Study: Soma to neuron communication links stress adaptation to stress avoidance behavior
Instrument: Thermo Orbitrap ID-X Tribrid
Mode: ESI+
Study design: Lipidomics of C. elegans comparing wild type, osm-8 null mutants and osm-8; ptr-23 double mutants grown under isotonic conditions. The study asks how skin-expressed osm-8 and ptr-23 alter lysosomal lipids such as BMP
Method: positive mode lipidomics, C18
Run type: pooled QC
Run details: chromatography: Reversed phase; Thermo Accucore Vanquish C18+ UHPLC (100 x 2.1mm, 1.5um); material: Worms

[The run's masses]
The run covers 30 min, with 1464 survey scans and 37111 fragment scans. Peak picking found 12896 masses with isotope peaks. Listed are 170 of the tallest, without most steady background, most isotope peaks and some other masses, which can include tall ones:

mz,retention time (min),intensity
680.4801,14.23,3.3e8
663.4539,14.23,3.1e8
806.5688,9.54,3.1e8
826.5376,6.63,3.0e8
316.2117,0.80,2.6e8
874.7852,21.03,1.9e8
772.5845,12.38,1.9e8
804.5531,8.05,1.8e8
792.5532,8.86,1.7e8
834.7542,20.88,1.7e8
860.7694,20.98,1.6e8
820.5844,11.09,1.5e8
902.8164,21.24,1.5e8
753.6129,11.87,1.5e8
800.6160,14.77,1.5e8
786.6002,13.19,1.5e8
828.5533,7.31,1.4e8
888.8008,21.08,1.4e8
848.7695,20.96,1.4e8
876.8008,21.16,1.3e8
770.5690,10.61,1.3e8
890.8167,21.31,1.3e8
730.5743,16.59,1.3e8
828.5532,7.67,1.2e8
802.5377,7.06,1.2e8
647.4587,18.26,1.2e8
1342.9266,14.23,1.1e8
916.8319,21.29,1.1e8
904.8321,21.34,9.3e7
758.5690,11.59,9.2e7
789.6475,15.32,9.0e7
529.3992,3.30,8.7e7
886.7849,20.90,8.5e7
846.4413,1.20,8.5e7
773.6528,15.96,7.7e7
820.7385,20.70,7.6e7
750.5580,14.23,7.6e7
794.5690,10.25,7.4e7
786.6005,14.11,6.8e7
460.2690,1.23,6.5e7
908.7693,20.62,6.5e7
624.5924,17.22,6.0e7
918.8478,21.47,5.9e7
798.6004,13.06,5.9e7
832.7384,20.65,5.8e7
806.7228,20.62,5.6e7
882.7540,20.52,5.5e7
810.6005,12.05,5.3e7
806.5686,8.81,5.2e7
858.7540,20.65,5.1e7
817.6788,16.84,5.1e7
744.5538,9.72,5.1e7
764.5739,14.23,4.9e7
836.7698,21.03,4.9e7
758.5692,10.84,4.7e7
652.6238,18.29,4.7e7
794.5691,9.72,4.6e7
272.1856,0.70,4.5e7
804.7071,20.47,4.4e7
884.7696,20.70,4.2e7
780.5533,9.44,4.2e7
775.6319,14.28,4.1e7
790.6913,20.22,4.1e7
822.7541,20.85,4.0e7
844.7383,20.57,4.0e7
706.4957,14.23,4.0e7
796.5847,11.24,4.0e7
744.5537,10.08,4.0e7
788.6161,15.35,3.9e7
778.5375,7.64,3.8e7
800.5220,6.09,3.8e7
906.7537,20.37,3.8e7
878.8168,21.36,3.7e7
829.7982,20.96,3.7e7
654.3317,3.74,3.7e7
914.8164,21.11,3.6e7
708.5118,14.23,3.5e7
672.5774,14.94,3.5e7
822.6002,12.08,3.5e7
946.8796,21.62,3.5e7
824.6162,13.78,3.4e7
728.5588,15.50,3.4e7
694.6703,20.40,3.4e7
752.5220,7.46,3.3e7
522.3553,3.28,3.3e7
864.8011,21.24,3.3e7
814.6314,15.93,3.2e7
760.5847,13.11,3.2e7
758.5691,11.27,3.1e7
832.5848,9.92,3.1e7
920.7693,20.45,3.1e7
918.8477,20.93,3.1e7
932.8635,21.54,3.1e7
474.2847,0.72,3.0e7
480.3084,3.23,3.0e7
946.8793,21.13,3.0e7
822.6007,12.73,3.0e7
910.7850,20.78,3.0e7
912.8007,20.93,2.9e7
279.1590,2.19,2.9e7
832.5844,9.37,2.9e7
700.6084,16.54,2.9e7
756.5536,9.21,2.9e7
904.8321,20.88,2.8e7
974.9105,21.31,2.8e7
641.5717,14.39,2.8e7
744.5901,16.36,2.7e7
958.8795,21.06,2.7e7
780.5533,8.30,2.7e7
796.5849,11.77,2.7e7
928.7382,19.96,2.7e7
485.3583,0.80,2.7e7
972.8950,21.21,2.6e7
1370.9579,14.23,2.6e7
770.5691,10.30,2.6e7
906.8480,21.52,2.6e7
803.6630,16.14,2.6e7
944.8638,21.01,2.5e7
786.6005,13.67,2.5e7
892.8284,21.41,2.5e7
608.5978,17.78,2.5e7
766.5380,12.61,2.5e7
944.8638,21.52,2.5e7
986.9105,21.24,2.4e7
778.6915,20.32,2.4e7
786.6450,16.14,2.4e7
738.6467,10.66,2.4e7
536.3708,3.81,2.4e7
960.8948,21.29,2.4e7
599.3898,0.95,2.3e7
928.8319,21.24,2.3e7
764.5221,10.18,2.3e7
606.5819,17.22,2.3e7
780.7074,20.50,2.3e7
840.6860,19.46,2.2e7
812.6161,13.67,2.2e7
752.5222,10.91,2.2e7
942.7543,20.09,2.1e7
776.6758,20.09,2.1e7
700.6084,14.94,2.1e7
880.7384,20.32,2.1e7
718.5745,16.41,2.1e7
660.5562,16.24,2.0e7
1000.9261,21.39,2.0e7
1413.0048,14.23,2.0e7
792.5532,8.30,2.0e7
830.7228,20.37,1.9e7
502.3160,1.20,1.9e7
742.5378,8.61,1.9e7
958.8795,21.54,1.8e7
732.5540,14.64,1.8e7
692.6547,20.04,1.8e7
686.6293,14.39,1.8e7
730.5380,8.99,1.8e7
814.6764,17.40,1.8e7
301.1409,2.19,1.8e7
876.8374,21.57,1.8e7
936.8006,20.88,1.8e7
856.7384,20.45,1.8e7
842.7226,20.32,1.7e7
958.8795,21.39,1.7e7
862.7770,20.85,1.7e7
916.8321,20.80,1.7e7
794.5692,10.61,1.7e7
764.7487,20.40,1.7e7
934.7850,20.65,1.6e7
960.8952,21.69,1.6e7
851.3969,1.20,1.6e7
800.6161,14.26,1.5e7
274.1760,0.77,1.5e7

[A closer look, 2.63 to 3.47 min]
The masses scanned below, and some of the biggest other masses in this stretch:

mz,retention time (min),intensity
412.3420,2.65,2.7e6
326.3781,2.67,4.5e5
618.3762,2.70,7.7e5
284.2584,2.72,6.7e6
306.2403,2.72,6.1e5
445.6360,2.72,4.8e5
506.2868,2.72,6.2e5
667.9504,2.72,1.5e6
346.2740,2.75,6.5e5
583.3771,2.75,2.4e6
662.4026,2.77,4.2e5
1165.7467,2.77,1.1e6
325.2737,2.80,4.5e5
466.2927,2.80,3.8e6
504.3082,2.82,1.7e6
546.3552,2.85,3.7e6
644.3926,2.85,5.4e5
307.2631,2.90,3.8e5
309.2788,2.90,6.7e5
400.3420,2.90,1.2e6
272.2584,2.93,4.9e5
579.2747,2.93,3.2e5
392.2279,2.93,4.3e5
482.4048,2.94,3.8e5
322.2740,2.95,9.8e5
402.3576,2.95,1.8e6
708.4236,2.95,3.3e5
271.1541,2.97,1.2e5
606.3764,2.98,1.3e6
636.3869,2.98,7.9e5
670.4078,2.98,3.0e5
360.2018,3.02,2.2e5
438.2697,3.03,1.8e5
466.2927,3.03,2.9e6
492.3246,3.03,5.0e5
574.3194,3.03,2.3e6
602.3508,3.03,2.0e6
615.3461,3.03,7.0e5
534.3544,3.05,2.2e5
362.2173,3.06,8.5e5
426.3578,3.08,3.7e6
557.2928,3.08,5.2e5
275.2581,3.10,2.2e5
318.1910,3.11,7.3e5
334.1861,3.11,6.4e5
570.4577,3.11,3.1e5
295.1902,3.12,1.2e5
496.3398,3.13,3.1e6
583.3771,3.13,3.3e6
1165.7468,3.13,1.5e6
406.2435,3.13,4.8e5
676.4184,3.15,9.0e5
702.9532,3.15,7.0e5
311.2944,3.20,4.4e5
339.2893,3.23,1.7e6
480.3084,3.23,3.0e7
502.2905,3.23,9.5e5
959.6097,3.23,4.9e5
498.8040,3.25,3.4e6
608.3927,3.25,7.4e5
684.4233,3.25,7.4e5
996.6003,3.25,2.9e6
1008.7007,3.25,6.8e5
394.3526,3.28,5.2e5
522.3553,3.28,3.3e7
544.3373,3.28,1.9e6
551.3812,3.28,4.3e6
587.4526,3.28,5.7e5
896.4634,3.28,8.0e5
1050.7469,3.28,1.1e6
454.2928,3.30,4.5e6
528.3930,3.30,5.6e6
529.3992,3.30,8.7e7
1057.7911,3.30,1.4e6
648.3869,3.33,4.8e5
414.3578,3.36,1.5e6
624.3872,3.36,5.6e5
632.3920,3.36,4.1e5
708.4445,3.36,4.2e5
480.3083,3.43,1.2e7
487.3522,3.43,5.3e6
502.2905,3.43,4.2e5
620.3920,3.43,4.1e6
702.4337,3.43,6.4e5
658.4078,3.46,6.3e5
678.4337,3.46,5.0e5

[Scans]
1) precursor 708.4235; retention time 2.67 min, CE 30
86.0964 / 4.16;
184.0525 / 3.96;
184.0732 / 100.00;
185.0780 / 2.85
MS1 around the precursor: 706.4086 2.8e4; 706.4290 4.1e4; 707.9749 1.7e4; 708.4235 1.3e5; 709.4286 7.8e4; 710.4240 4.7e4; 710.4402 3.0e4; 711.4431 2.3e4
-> No annotation.

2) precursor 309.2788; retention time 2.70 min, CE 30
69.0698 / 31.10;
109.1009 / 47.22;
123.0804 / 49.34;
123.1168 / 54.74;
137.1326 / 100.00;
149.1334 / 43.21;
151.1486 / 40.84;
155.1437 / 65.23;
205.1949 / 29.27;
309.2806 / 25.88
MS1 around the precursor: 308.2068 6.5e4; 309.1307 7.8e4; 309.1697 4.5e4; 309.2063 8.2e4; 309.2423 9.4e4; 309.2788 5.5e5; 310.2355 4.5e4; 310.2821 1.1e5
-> Ion formula C20H37O2+; adduct and structure open. (p = 1.00).
Peak assignments: 69.0698 C5H9+; 109.1009 C8H13+; 123.0804 C8H11O+; 123.1168 C9H15+; 137.1326 C10H17+; 151.1486 C11H19+; 155.1437 C10H19O+; 205.1949 C15H25+; 309.2806 precursor

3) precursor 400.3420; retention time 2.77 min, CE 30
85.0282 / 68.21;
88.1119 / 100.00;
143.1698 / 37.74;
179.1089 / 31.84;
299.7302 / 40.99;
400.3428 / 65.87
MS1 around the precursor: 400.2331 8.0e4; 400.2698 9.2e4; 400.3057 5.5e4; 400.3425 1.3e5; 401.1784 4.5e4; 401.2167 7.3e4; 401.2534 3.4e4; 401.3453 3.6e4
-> Ion formula C23H46NO4+; adduct and structure open. (p = 0.90).
Peak assignments: 85.0282 C4H5O2+; 88.1119 C5H14N+; 400.3428 precursor

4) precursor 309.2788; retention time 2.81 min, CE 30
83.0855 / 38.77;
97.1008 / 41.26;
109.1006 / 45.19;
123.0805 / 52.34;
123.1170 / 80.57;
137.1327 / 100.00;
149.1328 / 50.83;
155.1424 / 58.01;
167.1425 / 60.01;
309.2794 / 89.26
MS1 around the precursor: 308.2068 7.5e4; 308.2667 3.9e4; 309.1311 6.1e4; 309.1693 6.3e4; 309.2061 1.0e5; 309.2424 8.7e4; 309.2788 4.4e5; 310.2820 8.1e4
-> Ion formula C20H37O2+; adduct and structure open. (p = 1.00).
Peak assignments: 83.0855 C6H11+; 97.1008 C7H13+; 109.1006 C8H13+; 123.0805 C8H11O+; 123.1170 C9H15+; 137.1327 C10H17+; 149.1328 C11H17+; 155.1424 C10H19O+; 167.1425 C11H19O+; 309.2794 precursor

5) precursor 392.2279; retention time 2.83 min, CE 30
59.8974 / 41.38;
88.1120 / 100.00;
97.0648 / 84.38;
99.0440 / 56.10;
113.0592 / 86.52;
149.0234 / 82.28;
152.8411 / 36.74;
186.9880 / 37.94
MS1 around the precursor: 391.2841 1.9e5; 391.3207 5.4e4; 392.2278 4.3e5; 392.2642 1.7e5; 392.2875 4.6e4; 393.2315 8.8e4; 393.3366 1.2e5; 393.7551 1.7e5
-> Ion formula probably C18H34NO8+. A better scan would help confirm this. (p = 0.73).
Peak assignments: 88.1120 C5H14N+; 97.0648 C6H9O+; 99.0440 C5H7O2+; 113.0592 C6H9O2+; 149.0234 C8H5O3+

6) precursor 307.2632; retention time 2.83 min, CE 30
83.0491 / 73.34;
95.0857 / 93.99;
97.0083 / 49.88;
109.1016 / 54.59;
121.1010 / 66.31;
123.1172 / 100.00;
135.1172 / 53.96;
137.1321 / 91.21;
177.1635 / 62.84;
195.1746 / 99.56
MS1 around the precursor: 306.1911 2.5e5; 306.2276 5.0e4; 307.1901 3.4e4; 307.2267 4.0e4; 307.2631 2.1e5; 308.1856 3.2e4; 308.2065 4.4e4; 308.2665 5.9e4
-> Ion formula C20H35O2+; adduct and structure open. (p = 1.00).
Peak assignments: 83.0491 C5H7O+; 95.0857 C7H11+; 109.1016 C8H13+; 121.1010 C9H13+; 123.1172 C9H15+; 135.1172 C10H15+; 137.1321 C10H17+; 177.1635 C13H21+; 195.1746 C13H23O+
Chance of each structure for C20H34O2 [M+H]+: 41% Plaunotol, CC(C)=CCCC(C)=CCCC(=CCCC(C)=CCO)CO; 4% 16-hydroxy-2,6,10,14-tetramethylhexadeca-2,6,10-trien-4-one, CC(C)=CC(=O)CC(C)=CCCC(C)=CCCC(C)CCO; 55% not listed

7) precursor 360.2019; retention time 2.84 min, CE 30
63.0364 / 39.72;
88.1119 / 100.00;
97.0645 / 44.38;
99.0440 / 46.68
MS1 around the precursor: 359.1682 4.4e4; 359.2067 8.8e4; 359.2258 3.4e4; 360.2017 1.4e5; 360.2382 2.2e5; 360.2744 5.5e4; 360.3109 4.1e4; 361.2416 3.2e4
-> Ion formula probably C17H30NO7+. A better scan would help confirm this. (p = 0.83) The spectrum may be mixed.
Peak assignments: 88.1119 C5H14N+; 97.0645 C6H9O+; 99.0440 C5H7O2+

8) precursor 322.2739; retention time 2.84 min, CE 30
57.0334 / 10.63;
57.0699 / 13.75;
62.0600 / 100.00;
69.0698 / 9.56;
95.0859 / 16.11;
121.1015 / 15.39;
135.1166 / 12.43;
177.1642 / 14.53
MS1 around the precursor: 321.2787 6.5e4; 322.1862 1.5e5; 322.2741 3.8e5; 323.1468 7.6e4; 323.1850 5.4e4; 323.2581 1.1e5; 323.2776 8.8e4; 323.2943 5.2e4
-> N-acylethanolamine; NAE 18:3; C20H35NO2; [M+H]+.
Peak assignments: 57.0334 C3H5O+; 57.0699 C4H9+; 62.0600 C2H8NO+; 69.0698 C5H9+; 95.0859 C7H11+; 121.1015 C9H13+; 135.1166 C10H15+; 177.1642 C13H21+

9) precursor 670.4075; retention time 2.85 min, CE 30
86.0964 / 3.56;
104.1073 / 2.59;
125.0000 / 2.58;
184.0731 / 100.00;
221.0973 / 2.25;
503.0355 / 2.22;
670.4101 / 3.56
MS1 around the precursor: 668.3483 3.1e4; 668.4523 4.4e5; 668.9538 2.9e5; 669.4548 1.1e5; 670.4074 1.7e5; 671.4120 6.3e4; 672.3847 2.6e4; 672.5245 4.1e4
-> Ion formula probably C35H61NO9P+. (p = 0.84).
Peak assignments: 184.0731 C5H15NO4P+; 670.4101 precursor

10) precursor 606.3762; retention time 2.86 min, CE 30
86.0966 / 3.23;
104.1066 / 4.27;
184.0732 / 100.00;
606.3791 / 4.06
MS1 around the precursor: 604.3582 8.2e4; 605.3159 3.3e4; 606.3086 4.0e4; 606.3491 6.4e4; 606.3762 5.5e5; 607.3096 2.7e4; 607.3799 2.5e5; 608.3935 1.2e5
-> Tentatively the lipid PC 22:2;O (C30H56NO9P, [M+H]+). (p = 0.56).
Peak assignments: 104.1066 C5H14NO+; 184.0732 C5H15NO4P+; 606.3791 precursor

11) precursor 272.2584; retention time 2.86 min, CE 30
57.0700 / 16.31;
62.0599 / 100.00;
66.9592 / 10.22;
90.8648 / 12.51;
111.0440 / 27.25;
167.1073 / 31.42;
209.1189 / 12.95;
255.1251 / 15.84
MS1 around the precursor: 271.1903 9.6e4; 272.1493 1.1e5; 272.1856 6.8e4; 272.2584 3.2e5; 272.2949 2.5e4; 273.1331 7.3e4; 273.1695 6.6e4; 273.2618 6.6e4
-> NAE 14:0, C16H33NO2, [M+H]+; N-acylethanolamine by its class-specific fragments.
Peak assignments: 57.0700 C4H9+; 62.0599 C2H8NO+

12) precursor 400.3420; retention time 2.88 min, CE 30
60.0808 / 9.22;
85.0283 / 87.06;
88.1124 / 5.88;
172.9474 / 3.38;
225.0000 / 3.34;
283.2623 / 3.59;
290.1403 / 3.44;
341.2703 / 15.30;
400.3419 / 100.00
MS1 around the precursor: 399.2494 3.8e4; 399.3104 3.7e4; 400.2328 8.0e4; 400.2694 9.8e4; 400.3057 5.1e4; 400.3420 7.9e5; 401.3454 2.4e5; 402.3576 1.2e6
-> Ion formula C23H46NO4+; adduct and structure open. (p = 1.00).
Peak assignments: 60.0808 C3H10N+; 85.0283 C4H5O2+; 88.1124 C5H14N+; 283.2623 C18H35O2+; 400.3419 precursor

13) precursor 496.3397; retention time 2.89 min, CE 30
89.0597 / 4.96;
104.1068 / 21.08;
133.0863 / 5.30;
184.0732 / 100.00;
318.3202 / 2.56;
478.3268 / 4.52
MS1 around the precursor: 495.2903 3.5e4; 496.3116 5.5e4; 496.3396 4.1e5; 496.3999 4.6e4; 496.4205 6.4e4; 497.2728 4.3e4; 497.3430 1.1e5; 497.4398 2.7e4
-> Fragments are those of a lysophosphatidylcholine. Mass fits LPC 16:0, C24H50NO7P, as [M+H]+.
Peak assignments: 104.1068 C5H14NO+; 184.0732 C5H15NO4P+

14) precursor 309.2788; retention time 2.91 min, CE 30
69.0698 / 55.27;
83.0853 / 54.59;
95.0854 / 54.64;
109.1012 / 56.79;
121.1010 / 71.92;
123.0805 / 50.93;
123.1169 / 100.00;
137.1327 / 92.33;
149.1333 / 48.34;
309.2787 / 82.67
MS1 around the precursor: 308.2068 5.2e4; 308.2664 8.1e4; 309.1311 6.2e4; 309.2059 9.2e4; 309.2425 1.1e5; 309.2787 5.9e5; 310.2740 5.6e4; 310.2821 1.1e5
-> Ion formula C20H37O2+; adduct and structure open. (p = 1.00).
Peak assignments: 69.0698 C5H9+; 83.0853 C6H11+; 95.0854 C7H11+; 109.1012 C8H13+; 121.1010 C9H13+; 123.0805 C8H11O+; 123.1169 C9H15+; 137.1327 C10H17+; 309.2787 precursor

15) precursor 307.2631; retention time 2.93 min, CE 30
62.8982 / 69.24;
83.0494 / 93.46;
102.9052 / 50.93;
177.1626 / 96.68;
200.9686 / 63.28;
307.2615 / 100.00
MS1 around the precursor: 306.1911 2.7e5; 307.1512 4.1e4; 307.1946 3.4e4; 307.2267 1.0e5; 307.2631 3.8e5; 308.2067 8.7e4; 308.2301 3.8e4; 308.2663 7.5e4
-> Ion formula C20H35O2+; adduct and structure open. (p = 0.96).
Peak assignments: 83.0494 C5H7O+; 177.1626 C13H21+; 307.2615 precursor

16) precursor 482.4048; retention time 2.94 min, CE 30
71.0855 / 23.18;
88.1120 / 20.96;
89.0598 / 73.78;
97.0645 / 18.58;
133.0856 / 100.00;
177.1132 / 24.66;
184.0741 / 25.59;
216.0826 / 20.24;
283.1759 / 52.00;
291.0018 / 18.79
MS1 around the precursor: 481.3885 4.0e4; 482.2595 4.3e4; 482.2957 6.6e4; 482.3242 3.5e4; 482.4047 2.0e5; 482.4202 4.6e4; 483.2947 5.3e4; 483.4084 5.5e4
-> Ion formula C25H56NO7+; adduct and structure open. (p = 0.98).
Peak assignments: 71.0855 C5H11+; 97.0645 C6H9O+

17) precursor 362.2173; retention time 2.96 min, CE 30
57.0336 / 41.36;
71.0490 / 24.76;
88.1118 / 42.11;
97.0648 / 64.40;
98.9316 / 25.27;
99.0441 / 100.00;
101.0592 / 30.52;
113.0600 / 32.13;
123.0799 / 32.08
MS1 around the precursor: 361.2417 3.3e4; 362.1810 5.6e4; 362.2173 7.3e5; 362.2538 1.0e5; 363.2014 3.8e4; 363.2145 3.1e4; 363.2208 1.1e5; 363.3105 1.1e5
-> Ion formula probably C17H32NO7+. (p = 0.71).
Peak assignments: 57.0336 C3H5O+; 71.0490 C4H7O+; 88.1118 C5H14N+; 97.0648 C6H9O+; 99.0441 C5H7O2+; 101.0592 C5H9O2+; 113.0600 C6H9O2+; 123.0799 C8H11O+

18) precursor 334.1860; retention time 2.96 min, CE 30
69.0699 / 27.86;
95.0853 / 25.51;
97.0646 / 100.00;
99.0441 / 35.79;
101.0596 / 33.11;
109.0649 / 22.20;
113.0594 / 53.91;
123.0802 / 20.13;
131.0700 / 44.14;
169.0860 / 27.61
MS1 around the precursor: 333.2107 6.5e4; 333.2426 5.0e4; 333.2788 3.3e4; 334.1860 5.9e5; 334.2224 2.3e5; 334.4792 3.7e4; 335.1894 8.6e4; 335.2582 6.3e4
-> Ion formula C15H28NO7+; adduct and structure open. (p = 0.97).
Peak assignments: 69.0699 C5H9+; 95.0853 C7H11+; 97.0646 C6H9O+; 99.0441 C5H7O2+; 101.0596 C5H9O2+; 109.0649 C7H9O+; 113.0594 C6H9O2+; 123.0802 C8H11O+; 131.0700 C6H11O3+; 169.0860 C9H13O3+

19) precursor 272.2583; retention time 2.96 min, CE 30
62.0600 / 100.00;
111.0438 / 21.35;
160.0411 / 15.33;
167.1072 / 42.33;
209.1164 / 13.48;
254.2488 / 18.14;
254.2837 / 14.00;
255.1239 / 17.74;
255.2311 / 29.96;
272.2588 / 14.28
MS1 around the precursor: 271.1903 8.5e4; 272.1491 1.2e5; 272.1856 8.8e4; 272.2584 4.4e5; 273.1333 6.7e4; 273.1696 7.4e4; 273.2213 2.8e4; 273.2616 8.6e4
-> N-acylethanolamine; NAE 14:0; C16H33NO2; [M+H]+.
Peak assignments: 62.0600 C2H8NO+; 255.2311 C16H31O2+ (NH3 lost); 272.2588 precursor

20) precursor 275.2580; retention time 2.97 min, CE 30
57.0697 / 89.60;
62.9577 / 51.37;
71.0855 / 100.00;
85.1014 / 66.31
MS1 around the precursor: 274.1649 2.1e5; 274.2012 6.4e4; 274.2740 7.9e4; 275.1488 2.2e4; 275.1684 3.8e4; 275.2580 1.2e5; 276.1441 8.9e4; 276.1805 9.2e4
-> Ion C16H35O3+, likely [M+H]+ of C16H34O3; structure open. (p = 0.97).
Peak assignments: 57.0697 C4H9+; 71.0855 C5H11+; 85.1014 C6H13+

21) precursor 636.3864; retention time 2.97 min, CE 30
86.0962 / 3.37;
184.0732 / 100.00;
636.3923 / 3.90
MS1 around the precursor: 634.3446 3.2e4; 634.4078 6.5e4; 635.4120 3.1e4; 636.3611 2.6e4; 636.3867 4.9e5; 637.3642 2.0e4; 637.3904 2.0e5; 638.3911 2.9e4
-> Ion formula C31H59NO10P+; adduct and structure open. (p = 0.95).
Peak assignments: 184.0732 C5H15NO4P+; 636.3923 precursor

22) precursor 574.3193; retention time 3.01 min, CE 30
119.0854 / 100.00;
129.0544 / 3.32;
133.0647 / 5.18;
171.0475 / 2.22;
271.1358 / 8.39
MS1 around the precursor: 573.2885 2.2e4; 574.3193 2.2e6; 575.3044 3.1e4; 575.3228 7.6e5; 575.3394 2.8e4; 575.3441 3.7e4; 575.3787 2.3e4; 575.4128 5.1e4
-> Formula only (level 4): ion C32H48NO6S+; adduct uncertain.
Peak assignments: 119.0854 C9H11+; 133.0647 C9H9O+; 271.1358 C14H23O3S+

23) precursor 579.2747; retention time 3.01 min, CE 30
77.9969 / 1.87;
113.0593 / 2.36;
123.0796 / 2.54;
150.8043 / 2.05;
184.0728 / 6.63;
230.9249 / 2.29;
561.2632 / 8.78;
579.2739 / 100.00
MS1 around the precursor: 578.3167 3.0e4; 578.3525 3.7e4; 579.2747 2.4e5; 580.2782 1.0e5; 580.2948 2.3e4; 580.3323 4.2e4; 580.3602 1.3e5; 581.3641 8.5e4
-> Losses from the precursor: H2O to 561.2632. Fragments with one fitting formula: 113.0593 C6H9O2+.

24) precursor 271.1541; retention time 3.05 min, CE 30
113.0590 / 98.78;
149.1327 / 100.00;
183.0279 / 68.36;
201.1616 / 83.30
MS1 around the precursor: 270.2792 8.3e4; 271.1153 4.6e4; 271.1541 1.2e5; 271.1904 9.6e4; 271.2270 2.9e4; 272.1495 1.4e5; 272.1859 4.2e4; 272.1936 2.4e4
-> Ion formula C14H23O5+; adduct and structure open. Another ion of the same compound would help confirm this. (p = 0.91).
Peak assignments: 113.0590 C6H9O2+; 149.1327 C11H17+

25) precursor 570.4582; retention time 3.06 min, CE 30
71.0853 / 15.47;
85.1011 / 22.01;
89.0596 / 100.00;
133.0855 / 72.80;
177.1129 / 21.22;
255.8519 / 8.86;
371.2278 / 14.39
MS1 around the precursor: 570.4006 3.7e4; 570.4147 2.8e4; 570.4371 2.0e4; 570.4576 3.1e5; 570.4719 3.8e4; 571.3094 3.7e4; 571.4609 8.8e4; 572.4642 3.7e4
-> Ion C29H64NO9+, likely [M+NH4]+ of C29H60O9; structure open. (p = 0.93).
Peak assignments: 71.0853 C5H11+; 85.1011 C6H13+; 89.0596 C4H9O2+; 133.0855 C6H13O3+; 371.2278 C16H35O9+
Chance of each structure for C29H60O9 [M+NH4]+: 26% CCCCCCCCCCCC(C)OCCOCCOCCOCCOCCOCCOCCOCCO; 14% CCCCCCCCCCCCCOCCOCCOCCOCCOCCOCCOCCOCCO; 4% CCCCCCCCCCC(CC)OCCOCCOCCOCCOCCOCCOCCOCCO (in silico); 3% CCCCCCC(CCCCCC)OCCOCCOCCOCCOCCOCCOCCOCCO (in silico); 53% not listed

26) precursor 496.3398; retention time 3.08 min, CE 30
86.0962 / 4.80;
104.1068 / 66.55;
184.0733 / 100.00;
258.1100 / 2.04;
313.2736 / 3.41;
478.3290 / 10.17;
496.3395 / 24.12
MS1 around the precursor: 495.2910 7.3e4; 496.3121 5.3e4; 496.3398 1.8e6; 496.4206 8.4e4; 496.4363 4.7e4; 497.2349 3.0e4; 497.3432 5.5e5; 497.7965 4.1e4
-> Level 3: LPC 16:0 | C24H50NO7P | [M+H]+.
Peak assignments: 86.0962 C5H12N+; 104.1068 C5H14NO+; 184.0733 C5H15NO4P+; 478.3290 C24H49NO6P+ (H2O lost); 496.3395 precursor

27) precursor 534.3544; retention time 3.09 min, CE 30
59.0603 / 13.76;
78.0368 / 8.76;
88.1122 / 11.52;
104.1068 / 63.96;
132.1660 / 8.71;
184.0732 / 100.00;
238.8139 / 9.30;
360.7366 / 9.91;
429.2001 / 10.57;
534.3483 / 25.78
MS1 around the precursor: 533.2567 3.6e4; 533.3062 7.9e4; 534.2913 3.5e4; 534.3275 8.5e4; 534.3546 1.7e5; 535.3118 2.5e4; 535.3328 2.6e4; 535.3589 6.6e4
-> Lipid: LPC 19:2 (C27H52NO7P, [M+H]+).
Peak assignments: 88.1122 C5H14N+; 104.1068 C5H14NO+; 184.0732 C5H15NO4P+; 534.3483 precursor

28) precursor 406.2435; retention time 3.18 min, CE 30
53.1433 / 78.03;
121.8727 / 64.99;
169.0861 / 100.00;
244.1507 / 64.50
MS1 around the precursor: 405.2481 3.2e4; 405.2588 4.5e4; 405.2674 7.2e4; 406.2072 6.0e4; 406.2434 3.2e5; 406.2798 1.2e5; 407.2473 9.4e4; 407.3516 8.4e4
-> Ion formula C19H36NO8+; adduct and structure open. A better scan would help confirm this.

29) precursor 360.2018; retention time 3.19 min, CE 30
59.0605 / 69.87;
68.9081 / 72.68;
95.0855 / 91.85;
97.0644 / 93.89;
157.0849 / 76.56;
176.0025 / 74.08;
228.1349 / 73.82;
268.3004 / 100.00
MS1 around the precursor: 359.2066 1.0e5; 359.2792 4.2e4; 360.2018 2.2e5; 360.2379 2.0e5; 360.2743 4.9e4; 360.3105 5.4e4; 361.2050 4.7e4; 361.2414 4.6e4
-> Ion formula C17H30NO7+; adduct and structure open. Another ion of the same compound would help confirm this. (p = 0.96) The spectrum may be mixed.
Peak assignments: 95.0855 C7H11+; 97.0644 C6H9O+; 157.0849 C8H13O3+

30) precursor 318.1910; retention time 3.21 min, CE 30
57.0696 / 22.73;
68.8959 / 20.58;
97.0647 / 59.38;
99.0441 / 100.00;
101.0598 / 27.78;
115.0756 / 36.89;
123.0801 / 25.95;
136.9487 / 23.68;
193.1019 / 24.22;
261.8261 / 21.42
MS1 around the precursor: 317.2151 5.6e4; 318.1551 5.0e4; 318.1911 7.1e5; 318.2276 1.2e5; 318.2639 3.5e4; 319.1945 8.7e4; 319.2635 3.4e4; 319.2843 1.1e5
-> Ion formula probably C15H28NO6+. (p = 0.87).
Peak assignments: 57.0696 C4H9+; 97.0647 C6H9O+; 99.0441 C5H7O2+; 101.0598 C5H9O2+; 115.0756 C6H11O2+; 123.0801 C8H11O+

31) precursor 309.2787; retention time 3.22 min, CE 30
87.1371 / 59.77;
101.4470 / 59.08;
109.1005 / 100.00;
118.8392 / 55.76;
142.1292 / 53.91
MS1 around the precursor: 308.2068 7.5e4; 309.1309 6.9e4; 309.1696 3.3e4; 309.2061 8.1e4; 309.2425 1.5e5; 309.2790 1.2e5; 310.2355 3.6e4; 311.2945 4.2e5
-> Ion formula probably C20H37O2+. Much of the strong signal is not assigned to this ion. The spectrum may be mixed.

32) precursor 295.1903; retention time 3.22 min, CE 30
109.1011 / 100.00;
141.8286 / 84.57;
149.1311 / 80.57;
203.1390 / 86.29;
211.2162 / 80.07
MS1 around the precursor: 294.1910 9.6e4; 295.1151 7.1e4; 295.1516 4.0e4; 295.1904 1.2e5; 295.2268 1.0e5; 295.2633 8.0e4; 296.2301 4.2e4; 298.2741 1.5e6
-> Ion formula probably C17H27O4+. The spectrum may be mixed.

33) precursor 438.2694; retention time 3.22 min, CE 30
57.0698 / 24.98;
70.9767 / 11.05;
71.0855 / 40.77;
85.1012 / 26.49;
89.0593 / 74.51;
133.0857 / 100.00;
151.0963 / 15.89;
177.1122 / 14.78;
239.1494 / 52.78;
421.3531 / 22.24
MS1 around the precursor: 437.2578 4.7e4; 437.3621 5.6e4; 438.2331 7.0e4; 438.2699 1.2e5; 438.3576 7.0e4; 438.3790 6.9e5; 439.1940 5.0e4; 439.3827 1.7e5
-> Ion formula probably C20H40NO9+. Another ion of the same compound would help confirm this. (p = 0.73) The spectrum may be mixed.
Peak assignments: 57.0698 C4H9+; 71.0855 C5H11+; 85.1012 C6H13+; 89.0593 C4H9O2+; 133.0857 C6H13O3+; 151.0963 C6H15O4+; 177.1122 C8H17O4+; 239.1494 C10H23O6+

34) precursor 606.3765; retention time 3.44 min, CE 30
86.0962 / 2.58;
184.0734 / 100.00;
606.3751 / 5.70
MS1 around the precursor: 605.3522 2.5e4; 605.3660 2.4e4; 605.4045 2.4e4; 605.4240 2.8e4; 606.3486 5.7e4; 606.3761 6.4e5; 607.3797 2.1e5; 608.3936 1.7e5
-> Tentatively the lipid PC 22:2;O (C30H56NO9P, [M+H]+). (p = 0.56).
Peak assignments: 184.0734 C5H15NO4P+; 606.3751 precursor

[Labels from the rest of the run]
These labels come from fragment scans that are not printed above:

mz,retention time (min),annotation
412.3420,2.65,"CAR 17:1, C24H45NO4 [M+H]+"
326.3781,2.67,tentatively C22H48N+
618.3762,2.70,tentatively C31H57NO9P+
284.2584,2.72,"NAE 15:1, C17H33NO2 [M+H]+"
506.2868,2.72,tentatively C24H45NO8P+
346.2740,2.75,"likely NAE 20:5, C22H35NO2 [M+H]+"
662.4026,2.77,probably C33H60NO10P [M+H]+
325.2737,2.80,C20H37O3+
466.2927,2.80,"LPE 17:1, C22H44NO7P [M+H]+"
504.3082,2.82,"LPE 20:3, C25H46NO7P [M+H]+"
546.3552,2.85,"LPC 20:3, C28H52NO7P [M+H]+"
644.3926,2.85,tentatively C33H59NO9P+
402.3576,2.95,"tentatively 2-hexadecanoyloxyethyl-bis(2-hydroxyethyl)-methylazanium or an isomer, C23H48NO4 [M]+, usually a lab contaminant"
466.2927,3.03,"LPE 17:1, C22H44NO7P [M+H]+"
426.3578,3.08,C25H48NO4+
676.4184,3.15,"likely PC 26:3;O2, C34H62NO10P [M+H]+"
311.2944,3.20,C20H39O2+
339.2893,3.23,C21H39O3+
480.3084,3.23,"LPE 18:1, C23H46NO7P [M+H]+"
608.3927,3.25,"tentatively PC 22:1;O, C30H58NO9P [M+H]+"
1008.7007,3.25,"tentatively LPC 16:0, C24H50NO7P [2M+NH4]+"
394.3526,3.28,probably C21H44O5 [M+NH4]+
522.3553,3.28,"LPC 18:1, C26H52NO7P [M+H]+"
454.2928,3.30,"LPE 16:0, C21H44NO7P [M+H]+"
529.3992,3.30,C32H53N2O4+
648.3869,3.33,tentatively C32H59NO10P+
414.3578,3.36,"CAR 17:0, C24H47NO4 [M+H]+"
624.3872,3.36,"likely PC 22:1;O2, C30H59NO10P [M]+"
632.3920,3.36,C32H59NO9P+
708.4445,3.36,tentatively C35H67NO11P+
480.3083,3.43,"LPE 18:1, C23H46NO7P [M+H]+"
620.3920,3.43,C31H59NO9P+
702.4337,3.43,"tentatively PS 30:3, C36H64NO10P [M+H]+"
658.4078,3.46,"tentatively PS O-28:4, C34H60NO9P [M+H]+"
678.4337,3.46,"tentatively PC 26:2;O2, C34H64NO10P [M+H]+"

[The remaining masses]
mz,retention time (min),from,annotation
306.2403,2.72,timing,probably [M+Na]+ of the molecule that gives 284.2584 (NAE 15:1)
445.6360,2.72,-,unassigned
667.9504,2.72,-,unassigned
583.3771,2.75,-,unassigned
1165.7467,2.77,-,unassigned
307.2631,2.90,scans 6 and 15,C20H35O2+
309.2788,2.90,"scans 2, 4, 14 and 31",C20H37O2+
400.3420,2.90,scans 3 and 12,C23H46NO4+
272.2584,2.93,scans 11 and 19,"NAE 14:0, C16H33NO2 [M+H]+"
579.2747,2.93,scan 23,unassigned
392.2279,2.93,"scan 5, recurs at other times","tentatively C18H34NO8+ (perhaps background, or a peak's tail)"
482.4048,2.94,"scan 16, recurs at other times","C25H56NO7+ (perhaps background, or a peak's tail)"
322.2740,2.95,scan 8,"NAE 18:3, C20H35NO2 [M+H]+"
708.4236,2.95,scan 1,unassigned
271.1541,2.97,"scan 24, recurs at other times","probably C14H23O5+ (perhaps background, or a peak's tail)"
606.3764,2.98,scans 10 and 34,"tentatively PC 22:2;O, C30H56NO9P [M+H]+"
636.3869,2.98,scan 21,C31H59NO10P+
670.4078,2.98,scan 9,tentatively C35H61NO9P+
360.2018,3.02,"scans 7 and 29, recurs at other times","tentatively C17H30NO7+ (the spectrum may be mixed) (perhaps background, or a peak's tail)"
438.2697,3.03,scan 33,tentatively C20H40NO9+ (the spectrum may be mixed)
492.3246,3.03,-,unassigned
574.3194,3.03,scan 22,C32H48NO6S+
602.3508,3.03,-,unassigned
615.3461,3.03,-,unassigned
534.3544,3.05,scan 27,"LPC 19:2, C27H52NO7P [M+H]+"
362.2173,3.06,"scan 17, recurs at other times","tentatively C17H32NO7+ (perhaps background, or a peak's tail)"
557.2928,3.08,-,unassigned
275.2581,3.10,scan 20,probably C16H34O3 [M+H]+
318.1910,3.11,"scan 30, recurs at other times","tentatively C15H28NO6+ (perhaps background, or a peak's tail)"
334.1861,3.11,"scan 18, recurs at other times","C15H28NO7+ (perhaps background, or a peak's tail)"
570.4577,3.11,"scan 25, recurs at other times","probably C29H60O9 [M+NH4]+ (perhaps background, or a peak's tail)"
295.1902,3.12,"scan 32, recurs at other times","tentatively C17H27O4+ (the spectrum may be mixed) (perhaps background, or a peak's tail)"
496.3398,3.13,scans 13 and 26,"LPC 16:0, C24H50NO7P [M+H]+"
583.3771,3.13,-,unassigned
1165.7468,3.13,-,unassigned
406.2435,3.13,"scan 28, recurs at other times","probably C19H36NO8+ (perhaps background, or a peak's tail)"
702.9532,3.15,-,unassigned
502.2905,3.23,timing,probably [M+Na]+ of the molecule that gives 480.3084 (LPE 18:1)
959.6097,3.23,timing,probably [2M+H]+ of the molecule that gives 480.3084 (LPE 18:1)
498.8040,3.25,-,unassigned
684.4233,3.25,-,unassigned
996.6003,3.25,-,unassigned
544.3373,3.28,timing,probably [M+Na]+ of the molecule that gives 522.3553 (LPC 18:1)
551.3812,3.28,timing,probably [M+Na]+ of the molecule that gives 529.3992 (C32H52N2O4)
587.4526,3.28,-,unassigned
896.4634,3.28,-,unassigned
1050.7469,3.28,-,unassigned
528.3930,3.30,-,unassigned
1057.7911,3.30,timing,probably [2M+H]+ of the molecule that gives 529.3992 (C32H52N2O4)
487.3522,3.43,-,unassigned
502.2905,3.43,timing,probably [M+Na]+ of the molecule that gives 480.3083 (LPE 18:1)

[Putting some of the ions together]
- At 2.72 min, 2 masses probably come from one molecule, NAE 15:1 (C17H33NO2): 284.2584 [M+H]+ and 306.2403 [M+Na]+.
- At 3.23 min, 3 masses probably come from one molecule, LPE 18:1 (C23H46NO7P): 480.3084 [M+H]+, 502.2905 [M+Na]+ and 959.6097 [2M+H]+.
- At 3.28 min, 2 masses probably come from one molecule, LPC 18:1 (C26H52NO7P): 522.3553 [M+H]+ and 544.3373 [M+Na]+.
- At 3.30 min, 3 masses probably come from one molecule, C32H52N2O4: 529.3992 [M+H]+, 551.3812 [M+Na]+ and 1057.7911 [2M+H]+.
- At 3.43 min, 2 masses probably come from one molecule, LPE 18:1 (C23H46NO7P): 480.3083 [M+H]+ and 502.2905 [M+Na]+.